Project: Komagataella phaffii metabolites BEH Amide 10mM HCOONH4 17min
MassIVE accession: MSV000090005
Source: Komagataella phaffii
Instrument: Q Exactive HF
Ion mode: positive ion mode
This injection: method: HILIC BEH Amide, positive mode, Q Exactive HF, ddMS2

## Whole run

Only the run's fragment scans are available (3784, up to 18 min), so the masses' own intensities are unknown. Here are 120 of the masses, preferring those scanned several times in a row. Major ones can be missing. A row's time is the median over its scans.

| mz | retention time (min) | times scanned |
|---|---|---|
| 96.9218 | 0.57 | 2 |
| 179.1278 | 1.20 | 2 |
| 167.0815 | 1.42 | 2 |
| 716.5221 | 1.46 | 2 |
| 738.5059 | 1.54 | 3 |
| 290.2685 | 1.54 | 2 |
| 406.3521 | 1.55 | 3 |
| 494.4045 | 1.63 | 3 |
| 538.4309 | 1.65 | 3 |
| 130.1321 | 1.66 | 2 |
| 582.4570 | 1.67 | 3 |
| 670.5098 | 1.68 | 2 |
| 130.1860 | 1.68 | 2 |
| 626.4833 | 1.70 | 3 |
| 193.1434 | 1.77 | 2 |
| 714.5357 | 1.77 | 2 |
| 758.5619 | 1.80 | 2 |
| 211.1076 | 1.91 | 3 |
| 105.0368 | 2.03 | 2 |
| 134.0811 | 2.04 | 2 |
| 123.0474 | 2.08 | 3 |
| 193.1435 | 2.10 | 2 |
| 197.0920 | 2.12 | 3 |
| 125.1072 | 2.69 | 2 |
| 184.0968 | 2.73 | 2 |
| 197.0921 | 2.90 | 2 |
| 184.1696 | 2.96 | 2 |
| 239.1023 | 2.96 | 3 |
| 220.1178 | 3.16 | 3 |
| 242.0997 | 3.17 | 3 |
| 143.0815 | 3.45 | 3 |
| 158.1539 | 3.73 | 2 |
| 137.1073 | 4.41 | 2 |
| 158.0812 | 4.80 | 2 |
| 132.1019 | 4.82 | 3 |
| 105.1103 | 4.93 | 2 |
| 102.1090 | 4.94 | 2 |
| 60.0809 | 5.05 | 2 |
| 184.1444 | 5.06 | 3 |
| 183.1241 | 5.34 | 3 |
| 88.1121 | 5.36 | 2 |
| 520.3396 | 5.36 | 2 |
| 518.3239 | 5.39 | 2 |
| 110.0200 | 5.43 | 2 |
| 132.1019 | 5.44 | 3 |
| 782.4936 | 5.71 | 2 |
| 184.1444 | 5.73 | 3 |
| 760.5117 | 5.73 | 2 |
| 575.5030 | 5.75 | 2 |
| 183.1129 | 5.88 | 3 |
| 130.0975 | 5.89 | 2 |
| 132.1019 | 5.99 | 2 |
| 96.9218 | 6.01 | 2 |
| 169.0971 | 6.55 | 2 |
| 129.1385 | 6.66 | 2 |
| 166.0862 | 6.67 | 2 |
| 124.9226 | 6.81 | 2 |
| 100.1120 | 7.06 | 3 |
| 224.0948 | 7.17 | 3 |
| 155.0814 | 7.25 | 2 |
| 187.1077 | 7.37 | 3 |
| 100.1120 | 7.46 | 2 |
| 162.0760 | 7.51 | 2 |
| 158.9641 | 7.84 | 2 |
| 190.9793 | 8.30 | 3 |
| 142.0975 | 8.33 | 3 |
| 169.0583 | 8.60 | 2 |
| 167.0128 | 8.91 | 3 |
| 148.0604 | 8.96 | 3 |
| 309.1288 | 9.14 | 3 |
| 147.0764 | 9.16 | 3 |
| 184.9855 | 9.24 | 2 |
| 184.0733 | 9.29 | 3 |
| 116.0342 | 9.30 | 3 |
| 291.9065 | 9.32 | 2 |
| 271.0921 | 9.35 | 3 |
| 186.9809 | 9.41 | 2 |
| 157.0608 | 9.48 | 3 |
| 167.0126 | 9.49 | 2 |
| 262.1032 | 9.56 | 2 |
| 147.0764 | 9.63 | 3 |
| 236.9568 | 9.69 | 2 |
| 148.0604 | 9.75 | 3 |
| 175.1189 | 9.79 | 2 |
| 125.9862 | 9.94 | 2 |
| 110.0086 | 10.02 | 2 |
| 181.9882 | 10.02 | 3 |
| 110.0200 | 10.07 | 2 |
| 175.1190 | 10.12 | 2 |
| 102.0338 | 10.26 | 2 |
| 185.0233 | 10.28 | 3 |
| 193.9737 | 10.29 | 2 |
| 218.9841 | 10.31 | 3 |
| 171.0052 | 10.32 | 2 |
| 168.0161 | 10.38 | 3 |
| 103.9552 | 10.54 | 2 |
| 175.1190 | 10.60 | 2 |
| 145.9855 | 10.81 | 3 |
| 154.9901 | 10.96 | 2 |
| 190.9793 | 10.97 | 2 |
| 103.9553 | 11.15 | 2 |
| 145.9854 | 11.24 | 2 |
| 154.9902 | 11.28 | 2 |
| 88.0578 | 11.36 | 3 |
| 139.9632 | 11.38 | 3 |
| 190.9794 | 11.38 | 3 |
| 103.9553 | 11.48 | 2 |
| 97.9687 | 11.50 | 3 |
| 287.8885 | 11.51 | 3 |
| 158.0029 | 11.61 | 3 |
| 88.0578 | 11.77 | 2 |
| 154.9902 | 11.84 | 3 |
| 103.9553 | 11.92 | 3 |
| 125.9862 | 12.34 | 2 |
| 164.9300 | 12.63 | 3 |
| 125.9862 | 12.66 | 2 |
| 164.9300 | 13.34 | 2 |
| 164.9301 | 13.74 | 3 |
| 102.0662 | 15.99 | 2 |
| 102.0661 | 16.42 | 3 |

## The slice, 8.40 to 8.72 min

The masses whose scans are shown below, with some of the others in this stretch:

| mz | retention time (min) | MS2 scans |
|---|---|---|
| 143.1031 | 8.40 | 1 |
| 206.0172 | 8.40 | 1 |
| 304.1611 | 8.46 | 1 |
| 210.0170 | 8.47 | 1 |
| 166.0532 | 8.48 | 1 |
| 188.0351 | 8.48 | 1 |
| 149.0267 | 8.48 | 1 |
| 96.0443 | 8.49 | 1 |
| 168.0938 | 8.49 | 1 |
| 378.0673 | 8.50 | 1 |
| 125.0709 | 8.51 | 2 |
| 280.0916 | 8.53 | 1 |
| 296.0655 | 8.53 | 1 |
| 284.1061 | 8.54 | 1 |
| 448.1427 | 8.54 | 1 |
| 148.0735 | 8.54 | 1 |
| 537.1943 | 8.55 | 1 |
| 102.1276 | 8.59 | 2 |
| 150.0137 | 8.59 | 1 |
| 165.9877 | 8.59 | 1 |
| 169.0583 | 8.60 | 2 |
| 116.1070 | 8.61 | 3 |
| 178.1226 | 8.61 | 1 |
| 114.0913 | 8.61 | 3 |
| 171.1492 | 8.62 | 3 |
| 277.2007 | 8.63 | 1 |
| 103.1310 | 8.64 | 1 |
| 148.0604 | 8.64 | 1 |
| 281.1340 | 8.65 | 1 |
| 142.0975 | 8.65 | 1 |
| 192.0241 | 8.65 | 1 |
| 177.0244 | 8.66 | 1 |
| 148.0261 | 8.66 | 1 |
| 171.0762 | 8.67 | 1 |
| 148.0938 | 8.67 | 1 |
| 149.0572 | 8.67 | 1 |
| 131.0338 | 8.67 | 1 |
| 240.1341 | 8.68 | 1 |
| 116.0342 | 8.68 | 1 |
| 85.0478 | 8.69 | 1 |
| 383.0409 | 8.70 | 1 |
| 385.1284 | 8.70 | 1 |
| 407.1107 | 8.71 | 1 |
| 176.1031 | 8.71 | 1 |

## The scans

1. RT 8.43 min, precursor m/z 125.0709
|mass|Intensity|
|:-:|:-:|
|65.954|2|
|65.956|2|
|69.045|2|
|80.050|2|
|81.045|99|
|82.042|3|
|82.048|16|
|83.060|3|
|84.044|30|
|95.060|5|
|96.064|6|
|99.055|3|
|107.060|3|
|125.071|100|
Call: Composition C6H9N2O+; not identified further.
Assigned peaks: 81.045: C4H5N2+; 84.044: C4H6NO+; 95.060: C5H7N2+; 125.071: precursor

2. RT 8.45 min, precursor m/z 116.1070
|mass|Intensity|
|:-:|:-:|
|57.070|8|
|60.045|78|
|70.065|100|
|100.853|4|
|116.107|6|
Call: Composition C6H14NO+; not identified further.
Assigned peaks: 57.070: C4H9+; 60.045: C2H6NO+; 70.065: C4H8N+; 116.107: precursor

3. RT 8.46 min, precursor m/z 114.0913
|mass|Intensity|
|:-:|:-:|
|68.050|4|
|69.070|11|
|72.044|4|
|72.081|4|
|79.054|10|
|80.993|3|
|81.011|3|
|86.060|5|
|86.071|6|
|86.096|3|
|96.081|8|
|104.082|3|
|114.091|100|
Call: Composition C6H12NO+; not identified further.
Assigned peaks: 68.050: C4H6N+; 69.070: C5H9+; 72.044: C3H6NO+; 72.081: C4H10N+; 79.054: C6H7+; 86.060: C4H8NO+; 86.096: C5H12N+; 96.081: C6H10N+; 114.091: precursor

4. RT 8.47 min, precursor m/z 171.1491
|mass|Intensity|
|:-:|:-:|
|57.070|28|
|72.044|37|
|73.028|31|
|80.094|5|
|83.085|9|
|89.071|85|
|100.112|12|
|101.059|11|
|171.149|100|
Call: Likely formula C9H18N2O ([M+H]+, ion C9H19N2O+).
Assigned peaks: 57.070: C4H9+; 72.044: C3H6NO+; 83.085: C6H11+; 89.071: C3H9N2O+; 100.112: C6H14N+; 171.149: precursor
Ranked candidates for C9H18N2O [M+H]+: 3-Cyclohexyl-1,1-dimethylurea, CN(C)C(=O)NC1CCCCC1, p=36%; not listed, p=64%

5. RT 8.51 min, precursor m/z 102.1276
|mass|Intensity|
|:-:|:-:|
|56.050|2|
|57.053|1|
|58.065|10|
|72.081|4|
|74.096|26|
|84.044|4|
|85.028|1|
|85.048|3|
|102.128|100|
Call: [M+H]+ of C6H15N, probably Triethylamine, CCN(CC)CC. Likely class: Organonitrogen compounds.
Assigned peaks: 58.065: C3H8N+; 72.081: C4H10N+; 74.096: C4H12N+; 102.128: precursor
Ranked candidates for C6H15N [M+H]+: Triethylamine, CCN(CC)CC, p=75%; not listed, p=25%

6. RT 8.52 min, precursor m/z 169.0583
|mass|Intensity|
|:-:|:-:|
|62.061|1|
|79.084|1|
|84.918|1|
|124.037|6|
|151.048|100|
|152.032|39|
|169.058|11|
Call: C5H10N2O3, seen as [M+Na]+; assigned to Glutamine, NC(=O)CCC(N)C(=O)O. Likely class: Carboxylic acids and derivatives.
Assigned peaks: 124.037: C4H7NNaO2+; 151.048: C5H8N2NaO2+; 152.032: C5H7NNaO3+; 169.058: precursor
Ranked candidates for C5H10N2O3 [M+Na]+: Glutamine, NC(=O)CCC(N)C(=O)O, p=94%; not listed, p=6%

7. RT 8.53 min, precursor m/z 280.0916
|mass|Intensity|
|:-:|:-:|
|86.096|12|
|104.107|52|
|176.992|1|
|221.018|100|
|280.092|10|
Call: C8H20NO6P, seen as [M+Na]+; assigned to Glycero-3-phosphocholine, C[N+](C)(C)CCOP(=O)([O-])OCC(O)CO. Likely class: Glycerophospholipids.
Assigned peaks: 86.096: C5H12N+; 104.107: C5H14NO+ choline; 221.018: C5H11NaO6P+ (piece *CCOP(=O)([O-])OCC(O)CO); 280.092: precursor
Ranked candidates for C8H20NO6P [M+Na]+: Glycero-3-phosphocholine, C[N+](C)(C)CCOP(=O)([O-])OCC(O)CO, p=98%; not listed, p=2%

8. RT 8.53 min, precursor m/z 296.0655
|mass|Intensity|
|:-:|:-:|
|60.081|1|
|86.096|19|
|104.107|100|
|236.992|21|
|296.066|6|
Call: Appears at about the same time as scan 7, and together they fit one molecule, C8H20NO6P, as [M+Na]+ there and [M+K]+ here. [M+K]+ of C8H20NO6P, probably Glycero-3-phosphocholine, C[N+](C)(C)CCOP(=O)([O-])OCC(O)CO. Likely class: Glycerophospholipids.
Assigned peaks: 86.096: C5H12N+; 104.107: C5H14NO+ choline; 236.992: C5H11KO6P+ (piece *CCOP(=O)([O-])OCC(O)CO); 296.066: precursor
Ranked candidates for C8H20NO6P [M+K]+: Glycero-3-phosphocholine, C[N+](C)(C)CCOP(=O)([O-])OCC(O)CO, p=87%; not listed, p=13%

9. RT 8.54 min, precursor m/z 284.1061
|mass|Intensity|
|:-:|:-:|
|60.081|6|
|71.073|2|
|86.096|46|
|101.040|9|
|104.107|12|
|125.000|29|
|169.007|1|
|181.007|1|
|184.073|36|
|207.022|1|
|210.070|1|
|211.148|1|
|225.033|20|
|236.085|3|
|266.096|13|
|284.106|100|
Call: Neutral losses: H2O to 266.096, C3H9N to 225.033. By mass alone: 104.107 C5H14NO+, 86.096 C5H12N+, 60.081 C3H10N+. No confident formula. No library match.

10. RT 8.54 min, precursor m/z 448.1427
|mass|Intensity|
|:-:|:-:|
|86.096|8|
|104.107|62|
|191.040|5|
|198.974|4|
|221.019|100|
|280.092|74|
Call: By mass alone: 104.107 C5H14NO+, 86.096 C5H12N+. No confident formula. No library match.

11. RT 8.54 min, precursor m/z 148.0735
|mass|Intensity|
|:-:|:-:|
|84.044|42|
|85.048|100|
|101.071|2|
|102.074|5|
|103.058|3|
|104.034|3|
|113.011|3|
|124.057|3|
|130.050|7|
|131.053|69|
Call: By mass alone: 84.044 C4H6NO+. No confident formula. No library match.

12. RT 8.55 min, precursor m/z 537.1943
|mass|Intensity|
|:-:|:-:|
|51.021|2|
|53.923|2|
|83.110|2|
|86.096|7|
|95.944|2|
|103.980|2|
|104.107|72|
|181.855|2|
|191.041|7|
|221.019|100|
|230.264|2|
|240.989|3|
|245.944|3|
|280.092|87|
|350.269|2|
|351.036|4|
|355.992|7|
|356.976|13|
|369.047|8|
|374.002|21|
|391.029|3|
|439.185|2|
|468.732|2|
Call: Appears at about the same time as scan 7, and the two masses fit one molecule, C8H20NO6P, as [M+Na]+ there and [2M+Na]+ here. The ion is then C16H40N2NaO12P2+.
Assigned peaks: 86.096: C5H12N+; 104.107: C5H14NO+; 280.092: C8H20NNaO6P+; 369.047: C7H19N2O11P2+

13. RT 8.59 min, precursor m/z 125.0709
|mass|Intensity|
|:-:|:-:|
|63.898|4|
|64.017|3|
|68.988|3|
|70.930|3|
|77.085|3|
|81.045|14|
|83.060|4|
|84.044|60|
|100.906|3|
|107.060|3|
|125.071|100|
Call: Composition C6H9N2O+; not identified further.
Assigned peaks: 81.045: C4H5N2+; 83.060: C4H7N2+; 84.044: C4H6NO+; 107.060: C6H7N2+; 125.071: precursor

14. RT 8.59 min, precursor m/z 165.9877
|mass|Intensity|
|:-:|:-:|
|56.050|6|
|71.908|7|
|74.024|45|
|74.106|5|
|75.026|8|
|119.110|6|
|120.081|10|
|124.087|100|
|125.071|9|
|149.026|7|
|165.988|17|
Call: No confident formula. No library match.

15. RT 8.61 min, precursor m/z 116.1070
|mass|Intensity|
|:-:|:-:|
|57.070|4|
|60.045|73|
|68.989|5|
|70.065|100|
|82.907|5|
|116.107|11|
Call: Composition C6H14NO+; not identified further.
Assigned peaks: 57.070: C4H9+; 60.045: C2H6NO+; 70.065: C4H8N+; 116.107: precursor

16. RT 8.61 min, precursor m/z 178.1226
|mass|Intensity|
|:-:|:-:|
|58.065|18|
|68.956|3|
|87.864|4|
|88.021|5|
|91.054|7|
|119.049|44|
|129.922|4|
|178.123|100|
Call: Composition C11H16NO+; not identified further.
Assigned peaks: 58.065: C3H8N+; 91.054: C7H7+; 119.049: C8H7O+; 178.123: precursor
Ranked candidates for C11H16NO [M]+: (3-formylphenyl)methyl-trimethylazanium, C[N+](C)(C)Cc1cccc(C=O)c1, p=18%; (2-formylphenyl)methyl-trimethylazanium, C[N+](C)(C)Cc1ccccc1C=O, p=18%; trimethyl(phenacyl)azanium, C[N+](C)(C)CC(=O)c1ccccc1, p=16%; (4-formylphenyl)methyl-trimethylazanium, C[N+](C)(C)Cc1ccc(C=O)cc1, p=4%; not listed, p=44%

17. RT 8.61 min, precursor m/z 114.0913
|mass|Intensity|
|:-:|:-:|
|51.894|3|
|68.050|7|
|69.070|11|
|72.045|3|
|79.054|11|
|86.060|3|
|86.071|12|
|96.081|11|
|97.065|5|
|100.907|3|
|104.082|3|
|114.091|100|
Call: Likely formula C6H11NO ([M+H]+, ion C6H12NO+).
Assigned peaks: 68.050: C4H6N+; 69.070: C5H9+; 72.045: C3H6NO+; 79.054: C6H7+; 86.060: C4H8NO+; 96.081: C6H10N+; 97.065: C6H9O+; 114.091: precursor
Ranked candidates: Caprolactam, OC1=NCCCCC1 as [M+H]+, p=32%; Aminocaproic acid, NCCCCCC(=O)O as [M+H-H2O]+, p=4%; not listed, p=64%

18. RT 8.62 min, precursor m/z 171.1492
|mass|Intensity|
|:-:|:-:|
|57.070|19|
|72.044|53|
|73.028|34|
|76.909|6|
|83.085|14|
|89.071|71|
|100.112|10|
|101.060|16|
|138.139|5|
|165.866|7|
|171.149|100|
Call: Likely formula C9H18N2O ([M+H]+, ion C9H19N2O+).
Assigned peaks: 57.070: C4H9+; 72.044: C3H6NO+; 83.085: C6H11+; 89.071: C3H9N2O+; 100.112: C6H14N+; 171.149: precursor
Ranked candidates for C9H18N2O [M+H]+: 3-Cyclohexyl-1,1-dimethylurea, CN(C)C(=O)NC1CCCCC1, p=35%; not listed, p=65%

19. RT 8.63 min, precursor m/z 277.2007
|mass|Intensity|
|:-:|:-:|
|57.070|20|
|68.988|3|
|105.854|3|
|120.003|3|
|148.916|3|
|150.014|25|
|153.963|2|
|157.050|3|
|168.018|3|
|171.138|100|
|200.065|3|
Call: Likely formula C14H28O5 ([M+H]+, ion C14H29O5+). Likely class: Fatty Acyls.
Assigned peaks: 57.070: C4H9+; 171.138: C10H19O2+
Ranked candidates for C14H28O5 [M+H]+: 2-[2-(2-hydroxyethoxy)ethoxy]ethyl octanoate, CCCCCCCC(=O)OCCOCCOCCO, p=13%; 2-[2-(2-hydroxyethoxy)ethoxy]ethyl 2-ethylhexanoate, CCCCC(CC)C(=O)OCCOCCOCCO, p=10%; 2-[2-(2-hydroxyethoxy)ethoxy]ethyl 2-propylpentanoate, CCCC(CCC)C(=O)OCCOCCOCCO, p=6%; not listed, p=71%

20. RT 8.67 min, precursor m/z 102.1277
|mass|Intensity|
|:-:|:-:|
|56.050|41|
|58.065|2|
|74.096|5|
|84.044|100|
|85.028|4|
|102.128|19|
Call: Composition C6H16N+; not identified further. Much of the strong signal is not assigned to this ion.

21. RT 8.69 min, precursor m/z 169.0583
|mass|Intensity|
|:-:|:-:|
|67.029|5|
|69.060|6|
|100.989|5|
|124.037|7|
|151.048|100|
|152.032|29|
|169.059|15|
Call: C5H10N2O3, seen as [M+Na]+; assigned to Glutamine, NC(=O)CCC(N)C(=O)O.
Assigned peaks: 67.029: C3H3N2+; 124.037: C4H7NNaO2+; 151.048: C5H8N2NaO2+; 152.032: C5H7NNaO3+; 169.059: precursor
Ranked candidates for C5H10N2O3 [M+Na]+: Glutamine, NC(=O)CCC(N)C(=O)O, p=93%; not listed, p=7%

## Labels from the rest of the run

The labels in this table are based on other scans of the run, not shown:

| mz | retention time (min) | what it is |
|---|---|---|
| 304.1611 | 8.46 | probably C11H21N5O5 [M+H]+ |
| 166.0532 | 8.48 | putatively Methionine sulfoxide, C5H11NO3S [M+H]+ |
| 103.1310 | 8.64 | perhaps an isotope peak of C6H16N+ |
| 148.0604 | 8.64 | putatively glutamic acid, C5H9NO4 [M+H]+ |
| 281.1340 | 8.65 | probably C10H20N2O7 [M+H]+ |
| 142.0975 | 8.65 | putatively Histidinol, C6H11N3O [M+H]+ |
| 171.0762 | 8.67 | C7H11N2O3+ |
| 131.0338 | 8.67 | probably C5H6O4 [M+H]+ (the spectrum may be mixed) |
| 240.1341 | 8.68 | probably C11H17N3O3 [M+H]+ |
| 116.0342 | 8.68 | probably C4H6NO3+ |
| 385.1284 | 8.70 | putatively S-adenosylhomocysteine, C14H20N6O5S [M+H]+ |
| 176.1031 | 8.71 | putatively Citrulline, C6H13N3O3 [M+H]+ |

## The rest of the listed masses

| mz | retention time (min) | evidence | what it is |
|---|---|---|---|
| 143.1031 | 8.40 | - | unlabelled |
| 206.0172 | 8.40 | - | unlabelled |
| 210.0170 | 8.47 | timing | probably [M+2Na-H]+ of the molecule that gives 166.0532 (putatively Methionine sulfoxide) |
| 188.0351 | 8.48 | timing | probably [M+Na]+ of the molecule that gives 166.0532 (putatively Methionine sulfoxide) |
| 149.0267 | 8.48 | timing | probably [M+H-NH3]+ of the molecule that gives 166.0532 (putatively Methionine sulfoxide) |
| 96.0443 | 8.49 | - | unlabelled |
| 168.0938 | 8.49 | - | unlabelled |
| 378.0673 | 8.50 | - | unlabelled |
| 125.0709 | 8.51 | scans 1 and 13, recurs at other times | C6H9N2O+ (perhaps background, or a peak's tail) |
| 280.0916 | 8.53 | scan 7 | Glycero-3-phosphocholine, C8H20NO6P [M+Na]+ |
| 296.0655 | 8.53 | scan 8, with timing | probably [M+K]+ of the molecule that gives 280.0916 (Glycero-3-phosphocholine) |
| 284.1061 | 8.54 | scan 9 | unlabelled |
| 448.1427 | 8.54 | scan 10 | unlabelled |
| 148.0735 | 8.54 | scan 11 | unlabelled |
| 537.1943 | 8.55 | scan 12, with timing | probably [2M+Na]+ of the molecule that gives 280.0916 (Glycero-3-phosphocholine) |
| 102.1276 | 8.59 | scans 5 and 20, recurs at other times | likely Triethylamine, C6H15N [M+H]+, usually a lab contaminant (perhaps background, or a peak's tail) |
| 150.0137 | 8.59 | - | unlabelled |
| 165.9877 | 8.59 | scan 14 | unlabelled |
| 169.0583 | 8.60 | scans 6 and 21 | Glutamine, C5H10N2O3 [M+Na]+ |
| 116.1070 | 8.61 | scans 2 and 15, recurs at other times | C6H14NO+ (perhaps background, or a peak's tail) |
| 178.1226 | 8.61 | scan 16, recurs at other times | C11H16NO+ (perhaps background, or a peak's tail) |
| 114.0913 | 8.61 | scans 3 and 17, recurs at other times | probably C6H11NO [M+H]+ (perhaps background, or a peak's tail) |
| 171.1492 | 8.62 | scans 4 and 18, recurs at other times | probably C9H18N2O [M+H]+ (perhaps background, or a peak's tail) |
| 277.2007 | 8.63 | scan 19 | probably C14H28O5 [M+H]+ |
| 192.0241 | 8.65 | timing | probably [M+2Na-H]+ of the molecule that gives 148.0604 (putatively glutamic acid) |
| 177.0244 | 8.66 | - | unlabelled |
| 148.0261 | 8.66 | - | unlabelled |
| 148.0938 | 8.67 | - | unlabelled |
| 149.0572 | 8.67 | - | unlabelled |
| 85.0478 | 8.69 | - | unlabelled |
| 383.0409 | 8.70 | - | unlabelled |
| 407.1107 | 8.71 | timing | probably [M+Na]+ of the molecule that gives 385.1284 (putatively S-adenosylhomocysteine) |

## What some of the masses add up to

- At 8.48 min, 4 masses probably come from one molecule, putatively Methionine sulfoxide (C5H11NO3S): 166.0532 [M+H]+, 188.0351 [M+Na]+, 210.0170 [M+2Na-H]+ and 149.0267 [M+H-NH3]+.
- At 8.53 min, 3 masses probably come from one molecule, Glycero-3-phosphocholine (C8H20NO6P): 280.0916 [M+Na]+, 296.0655 [M+K]+ and 537.1943 [2M+Na]+.
- At 8.64 min, 2 masses probably come from one molecule, putatively glutamic acid (C5H9NO4): 148.0604 [M+H]+ and 192.0241 [M+2Na-H]+.
- At 8.70 min, 2 masses probably come from one molecule, putatively S-adenosylhomocysteine (C14H20N6O5S): 385.1284 [M+H]+ and 407.1107 [M+Na]+.